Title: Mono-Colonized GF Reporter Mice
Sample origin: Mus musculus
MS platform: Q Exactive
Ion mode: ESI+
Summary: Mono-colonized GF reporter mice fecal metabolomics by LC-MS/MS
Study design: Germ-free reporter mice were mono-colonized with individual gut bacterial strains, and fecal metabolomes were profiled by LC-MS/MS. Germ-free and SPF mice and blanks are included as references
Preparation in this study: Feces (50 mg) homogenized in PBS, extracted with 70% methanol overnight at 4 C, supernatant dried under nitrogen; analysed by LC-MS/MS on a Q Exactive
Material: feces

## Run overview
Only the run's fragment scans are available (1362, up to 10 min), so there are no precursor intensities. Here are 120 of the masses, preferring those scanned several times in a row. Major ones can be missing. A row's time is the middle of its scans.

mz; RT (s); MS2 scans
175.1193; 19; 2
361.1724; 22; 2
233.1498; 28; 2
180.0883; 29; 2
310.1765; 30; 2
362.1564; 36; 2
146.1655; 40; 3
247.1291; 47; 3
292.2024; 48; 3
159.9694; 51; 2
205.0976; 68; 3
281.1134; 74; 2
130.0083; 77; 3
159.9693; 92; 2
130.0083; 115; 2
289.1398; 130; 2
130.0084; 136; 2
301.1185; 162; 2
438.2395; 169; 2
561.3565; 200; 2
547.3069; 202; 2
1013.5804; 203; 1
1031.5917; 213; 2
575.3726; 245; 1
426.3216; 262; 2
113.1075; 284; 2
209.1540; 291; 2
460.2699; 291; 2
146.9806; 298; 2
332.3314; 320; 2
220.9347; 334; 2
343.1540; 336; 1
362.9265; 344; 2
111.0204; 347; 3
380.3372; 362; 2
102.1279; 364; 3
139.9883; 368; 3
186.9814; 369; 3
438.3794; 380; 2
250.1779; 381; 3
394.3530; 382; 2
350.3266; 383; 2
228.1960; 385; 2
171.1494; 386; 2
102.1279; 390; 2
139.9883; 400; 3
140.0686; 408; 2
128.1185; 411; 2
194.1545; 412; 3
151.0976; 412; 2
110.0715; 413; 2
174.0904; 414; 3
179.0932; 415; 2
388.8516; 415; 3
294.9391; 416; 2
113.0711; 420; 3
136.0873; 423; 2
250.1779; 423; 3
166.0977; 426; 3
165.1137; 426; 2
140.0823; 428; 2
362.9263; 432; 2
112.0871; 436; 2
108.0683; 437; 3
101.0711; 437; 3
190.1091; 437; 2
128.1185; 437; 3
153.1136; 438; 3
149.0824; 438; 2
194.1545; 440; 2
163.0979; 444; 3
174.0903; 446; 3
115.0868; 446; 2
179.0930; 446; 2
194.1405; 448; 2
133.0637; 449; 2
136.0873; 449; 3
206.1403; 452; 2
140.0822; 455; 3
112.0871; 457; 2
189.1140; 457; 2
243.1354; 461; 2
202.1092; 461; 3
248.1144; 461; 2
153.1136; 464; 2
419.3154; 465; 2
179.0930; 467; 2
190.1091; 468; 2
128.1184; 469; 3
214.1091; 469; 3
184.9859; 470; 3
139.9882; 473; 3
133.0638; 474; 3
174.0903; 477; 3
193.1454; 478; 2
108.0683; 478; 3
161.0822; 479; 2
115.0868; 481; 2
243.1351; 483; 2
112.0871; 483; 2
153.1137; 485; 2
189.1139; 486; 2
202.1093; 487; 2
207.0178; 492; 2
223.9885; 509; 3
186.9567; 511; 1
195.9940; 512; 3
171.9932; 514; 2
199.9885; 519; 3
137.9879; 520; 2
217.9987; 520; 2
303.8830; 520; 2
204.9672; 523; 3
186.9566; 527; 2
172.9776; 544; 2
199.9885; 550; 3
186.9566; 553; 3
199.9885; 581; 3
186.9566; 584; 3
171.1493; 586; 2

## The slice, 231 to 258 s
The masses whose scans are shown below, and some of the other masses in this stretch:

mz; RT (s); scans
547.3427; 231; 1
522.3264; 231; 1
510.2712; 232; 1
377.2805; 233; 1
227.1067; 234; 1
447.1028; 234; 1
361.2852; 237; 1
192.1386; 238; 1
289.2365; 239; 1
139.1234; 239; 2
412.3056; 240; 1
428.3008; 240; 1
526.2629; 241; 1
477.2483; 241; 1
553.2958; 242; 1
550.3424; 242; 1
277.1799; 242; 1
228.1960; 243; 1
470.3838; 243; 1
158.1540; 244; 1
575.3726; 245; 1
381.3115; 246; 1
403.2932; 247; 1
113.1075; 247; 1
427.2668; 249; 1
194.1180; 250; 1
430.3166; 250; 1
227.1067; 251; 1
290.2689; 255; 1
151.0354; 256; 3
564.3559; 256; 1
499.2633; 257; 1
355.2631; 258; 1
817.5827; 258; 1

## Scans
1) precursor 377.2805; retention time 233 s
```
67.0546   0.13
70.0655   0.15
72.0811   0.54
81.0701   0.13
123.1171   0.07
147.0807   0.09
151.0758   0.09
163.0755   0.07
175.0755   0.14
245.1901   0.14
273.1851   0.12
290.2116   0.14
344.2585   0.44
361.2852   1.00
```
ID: Composition C22H37N2O3+; not identified further.
Peak formulas, by exact mass:
67.0546 C5H7+
70.0655 C4H8N+
72.0811 C4H10N+
81.0701 C6H9+
123.1171 C9H15+
147.0807 C10H11O+
151.0758 C9H11O2+
163.0755 C10H11O2+
175.0755 C11H11O2+
245.1901 C17H25O+
273.1851 C18H25O2+
290.2116 C18H28NO2+ loss of C4H9NO

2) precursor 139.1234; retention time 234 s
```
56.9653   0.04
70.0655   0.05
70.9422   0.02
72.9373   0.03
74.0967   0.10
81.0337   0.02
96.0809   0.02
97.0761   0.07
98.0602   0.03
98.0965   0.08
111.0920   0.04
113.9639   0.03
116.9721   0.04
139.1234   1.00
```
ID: Best ion formula, uncertain: C8H15N2+. A better scan would help confirm this.
Peak formulas, by exact mass:
70.0655 C4H8N+ loss of C4H7N
74.0967 C4H12N+ loss of C4H3N
96.0809 C6H10N+ loss of C2H5N
97.0761 C5H9N2+ loss of C3H6
98.0965 C6H12N+ loss of C2H3N
111.0920 C6H11N2+ loss of C2H4
139.1234 C8H15N2+ precursor

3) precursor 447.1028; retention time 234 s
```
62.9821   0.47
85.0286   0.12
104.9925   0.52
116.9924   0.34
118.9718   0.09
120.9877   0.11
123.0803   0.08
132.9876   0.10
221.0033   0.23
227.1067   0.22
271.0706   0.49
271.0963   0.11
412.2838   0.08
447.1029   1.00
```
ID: Losses from the precursor: C6H8O6 to 271.0706. Small ions: 85.0286 C4H5O2+.

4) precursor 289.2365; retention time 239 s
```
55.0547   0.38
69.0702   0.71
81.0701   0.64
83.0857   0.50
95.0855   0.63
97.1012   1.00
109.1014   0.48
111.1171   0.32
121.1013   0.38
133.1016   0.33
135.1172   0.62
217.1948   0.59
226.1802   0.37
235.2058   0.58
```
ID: Likely formula C16H32O4 ([M+H]+, ion C16H33O4+).
Peak formulas, by exact mass:
55.0547 C4H7+
69.0702 C5H9+
81.0701 C6H9+
83.0857 C6H11+
95.0855 C7H11+
97.1012 C7H13+
109.1014 C8H13+
111.1171 C8H15+
121.1013 C9H13+
133.1016 C10H13+
135.1172 C10H15+
217.1948 C16H25+
235.2058 C16H27O+ loss of 3 H2O
Structure candidates for C16H32O4 [M+H]+, most likely first:
10,16-dihydroxyhexadecanoic acid, O=C(O)CCCCCCCCC(O)CCCCCCO 13%
9,16-dihydroxy-palmitic acid, O=C(O)CCCCCCCC(O)CCCCCCCO 5%
11,16-dihydroxyhexadecanoic acid, O=C(O)CCCCCCCCCC(O)CCCCCO 3%
other 79%

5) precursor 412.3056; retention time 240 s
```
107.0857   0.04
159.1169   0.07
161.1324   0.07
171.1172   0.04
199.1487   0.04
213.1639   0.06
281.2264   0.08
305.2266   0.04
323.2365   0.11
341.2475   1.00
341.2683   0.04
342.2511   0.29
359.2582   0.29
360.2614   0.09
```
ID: Tentatively Norcholic acid, CC(CC(=O)O)C1CCC2C3C(O)CC4CC(O)CCC4(C)C3CC(O)C12C (C23H38O5, [M+NH4]+).
Peak formulas, by exact mass:
107.0857 C8H11+
159.1169 C12H15+
161.1324 C12H17+
199.1487 C15H19+
213.1639 C16H21+
281.2264 C21H29+
323.2365 C23H31O+
341.2475 C23H33O2+
341.2683 C20H37O4+ loss of C3H5NO
359.2582 C23H35O3+ loss of 2 H2O + NH3
Structure candidates for C23H38O5 [M+NH4]+, most likely first:
Norcholic acid, CC(CC(=O)O)C1CCC2C3C(O)CC4CC(O)CCC4(C)C3CC(O)C12C 53%
CC(CCC(=O)O)C1CCC2C1C(O)CC1C2C(O)CC2CC(O)CCC21C 8%
CC(CCC(=O)O)C1CCC2C3C(O)CC4CC(O)CCC4C3CC(O)C12C 5%
Noravicholic acid, CC(CC(=O)O)C1C(O)CC2C3C(O)CC4CC(O)CCC4(C)C3CCC21C 4%
CC(CCC(=O)O)C1C(O)CC2C1CCC1C2C(O)CC2CC(O)CCC21C 4%
other 26%

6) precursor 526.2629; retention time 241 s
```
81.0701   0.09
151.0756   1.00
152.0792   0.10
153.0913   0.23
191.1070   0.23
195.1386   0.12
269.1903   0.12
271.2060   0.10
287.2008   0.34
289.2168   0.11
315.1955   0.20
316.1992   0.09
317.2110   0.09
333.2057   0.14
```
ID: Best ion formula, uncertain: C26H40NO10+.
Peak formulas, by exact mass:
81.0701 C6H9+
151.0756 C9H11O2+
153.0913 C9H13O2+
191.1070 C12H15O2+
195.1386 C12H19O2+
269.1903 C19H25O+
271.2060 C19H27O+
287.2008 C19H27O2+
289.2168 C19H29O2+
315.1955 C20H27O3+
317.2110 C20H29O3+
333.2057 C20H29O4+

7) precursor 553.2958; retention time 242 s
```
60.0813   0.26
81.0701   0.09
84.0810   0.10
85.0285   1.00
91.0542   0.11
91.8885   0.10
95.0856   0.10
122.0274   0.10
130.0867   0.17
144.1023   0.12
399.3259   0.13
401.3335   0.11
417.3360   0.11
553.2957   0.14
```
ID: Small ions: 144.1023 C7H14NO2+, 130.0867 C6H12NO2+, 95.0856 C7H11+, 91.0542 C7H7+, 85.0285 C4H5O2+, 84.0810 C5H10N+, 81.0701 C6H9+, 60.0813 C3H10N+. Commonly read as 85.0285 (the acylcarnitine marker), though other structures fit. Tentative formulas, best first: C28H45N2O7S+ 0.13.

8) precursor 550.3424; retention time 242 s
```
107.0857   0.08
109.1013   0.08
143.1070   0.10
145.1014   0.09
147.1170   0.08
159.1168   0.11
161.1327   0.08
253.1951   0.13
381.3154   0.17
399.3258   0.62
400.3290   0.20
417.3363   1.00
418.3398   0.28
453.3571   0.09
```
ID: Composition C27H52NO8S+; not identified further.

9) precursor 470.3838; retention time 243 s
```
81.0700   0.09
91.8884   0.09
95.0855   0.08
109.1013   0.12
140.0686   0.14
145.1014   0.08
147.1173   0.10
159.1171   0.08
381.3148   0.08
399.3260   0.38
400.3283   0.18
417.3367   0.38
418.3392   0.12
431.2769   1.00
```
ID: Composition C27H52NO5+; not identified further. A better scan would help confirm this. Some main peaks are unassigned, so the spectrum may be mixed.

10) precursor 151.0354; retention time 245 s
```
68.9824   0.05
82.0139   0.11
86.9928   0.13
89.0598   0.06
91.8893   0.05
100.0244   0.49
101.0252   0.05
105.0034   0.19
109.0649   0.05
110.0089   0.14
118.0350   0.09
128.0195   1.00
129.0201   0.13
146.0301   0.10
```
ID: Reads as magnesium adduct ion (MgC5H7N2O2+).

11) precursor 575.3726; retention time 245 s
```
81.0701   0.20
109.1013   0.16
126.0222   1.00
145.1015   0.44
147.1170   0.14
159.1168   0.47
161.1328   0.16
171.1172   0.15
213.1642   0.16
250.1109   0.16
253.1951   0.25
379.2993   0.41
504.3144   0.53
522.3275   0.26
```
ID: [M+NH4]+ of C29H51NO7S; a weak lead is CC(CCCC(C)C1CCC2C3C(O)CC4CC(O)CCC4(C)C3CC(O)C12C)C(=O)NCCS(=O)(=O)O or something close to it. Class: Steroids and steroid derivatives.
Peak formulas, by exact mass:
81.0701 C6H9+
109.1013 C8H13+
126.0222 C2H8NO3S+
145.1015 C11H13+
147.1170 C11H15+
159.1168 C12H15+
161.1328 C12H17+
171.1172 C13H15+
213.1642 C16H21+
250.1109 C10H20NO4S+
253.1951 C19H25+
504.3144 C29H46NO4S+
522.3275 C29H48NO5S+ loss of 2 H2O + NH3
Structure candidates for C29H51NO7S [M+NH4]+, most likely first:
CC(CCCC(C)C1CCC2C3C(O)CC4CC(O)CCC4(C)C3CC(O)C12C)C(=O)NCCS(=O)(=O)O 27%
CC(CCCC(C)C1CCC2C3C(O)CC4CC(O)CC(O)C4(C)C3CCC12C)C(=O)NCCS(=O)(=O)O 3%
other 70%

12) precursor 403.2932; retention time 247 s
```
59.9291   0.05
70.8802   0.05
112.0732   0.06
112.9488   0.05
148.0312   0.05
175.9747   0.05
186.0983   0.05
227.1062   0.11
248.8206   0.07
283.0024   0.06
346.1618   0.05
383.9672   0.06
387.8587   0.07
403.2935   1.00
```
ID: Composition C22H40N2NaO3+; not identified further. Another ion of the same compound would help confirm this.

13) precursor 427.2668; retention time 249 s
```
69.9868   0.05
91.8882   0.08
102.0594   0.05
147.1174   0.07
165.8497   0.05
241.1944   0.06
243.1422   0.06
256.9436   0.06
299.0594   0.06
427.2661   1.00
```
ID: Composition C21H40NaO7+; not identified further. Another ion of the same compound would help confirm this.

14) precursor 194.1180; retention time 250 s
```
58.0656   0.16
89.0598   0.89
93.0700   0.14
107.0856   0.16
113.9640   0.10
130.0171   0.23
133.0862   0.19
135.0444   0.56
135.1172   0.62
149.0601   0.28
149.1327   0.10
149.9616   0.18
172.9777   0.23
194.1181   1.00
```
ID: Likely formula C11H15NO2 ([M+H]+, ion C11H16NO2+). A better scan would help confirm this.
Peak formulas, by exact mass:
58.0656 C3H8N+
93.0700 C7H9+
107.0856 C8H11+ loss of C3H5NO2
135.0444 C8H7O2+ loss of C3H9N
135.1172 C10H15+ loss of CHNO2
149.0601 C9H9O2+ loss of C2H7N
194.1181 C11H16NO2+ precursor

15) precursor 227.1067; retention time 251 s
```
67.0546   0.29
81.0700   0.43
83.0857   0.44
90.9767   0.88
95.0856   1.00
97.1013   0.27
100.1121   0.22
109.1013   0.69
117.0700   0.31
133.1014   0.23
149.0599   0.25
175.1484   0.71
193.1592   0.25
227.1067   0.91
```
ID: Composition C15H15O2+; not identified further.

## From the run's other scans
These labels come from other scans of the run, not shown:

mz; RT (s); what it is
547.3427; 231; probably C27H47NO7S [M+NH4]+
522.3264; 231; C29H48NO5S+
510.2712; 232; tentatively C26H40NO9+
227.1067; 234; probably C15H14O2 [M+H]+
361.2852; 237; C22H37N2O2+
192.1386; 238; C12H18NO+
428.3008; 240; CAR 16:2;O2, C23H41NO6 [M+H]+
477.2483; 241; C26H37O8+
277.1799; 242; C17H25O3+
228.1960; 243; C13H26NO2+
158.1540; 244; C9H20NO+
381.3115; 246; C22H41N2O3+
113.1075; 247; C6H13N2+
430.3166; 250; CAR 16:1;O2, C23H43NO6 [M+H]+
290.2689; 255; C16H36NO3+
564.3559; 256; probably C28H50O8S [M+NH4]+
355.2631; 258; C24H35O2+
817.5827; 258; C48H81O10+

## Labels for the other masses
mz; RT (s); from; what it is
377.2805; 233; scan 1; C22H37N2O3+
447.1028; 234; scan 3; unassigned
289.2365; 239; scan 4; probably C16H32O4 [M+H]+
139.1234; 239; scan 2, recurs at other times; tentatively C8H15N2+ (perhaps background, or a peak's tail)
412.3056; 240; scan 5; tentatively Norcholic acid, C23H38O5 [M+NH4]+
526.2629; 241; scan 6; tentatively C26H40NO10+
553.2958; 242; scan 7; unassigned
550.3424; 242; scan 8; probably C27H52NO8S+
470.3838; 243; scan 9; probably C27H52NO5+ (the spectrum may be mixed)
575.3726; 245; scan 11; tentatively CC(CCCC(C)C1CCC2C3C(O)CC4CC(O)CCC4(C)C3CC(O)C12C)C(=O)NCCS(=O)(=O)O or an isomer, C29H51NO7S [M+NH4]+
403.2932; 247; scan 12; probably C22H40N2NaO3+
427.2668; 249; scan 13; probably C21H40NaO7+
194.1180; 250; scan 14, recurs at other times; probably C11H15NO2 [M+H]+ (perhaps background, or a peak's tail)
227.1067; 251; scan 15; probably C15H15O2+
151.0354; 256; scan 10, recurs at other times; probably a magnesium adduct ion (perhaps background, or a peak's tail)
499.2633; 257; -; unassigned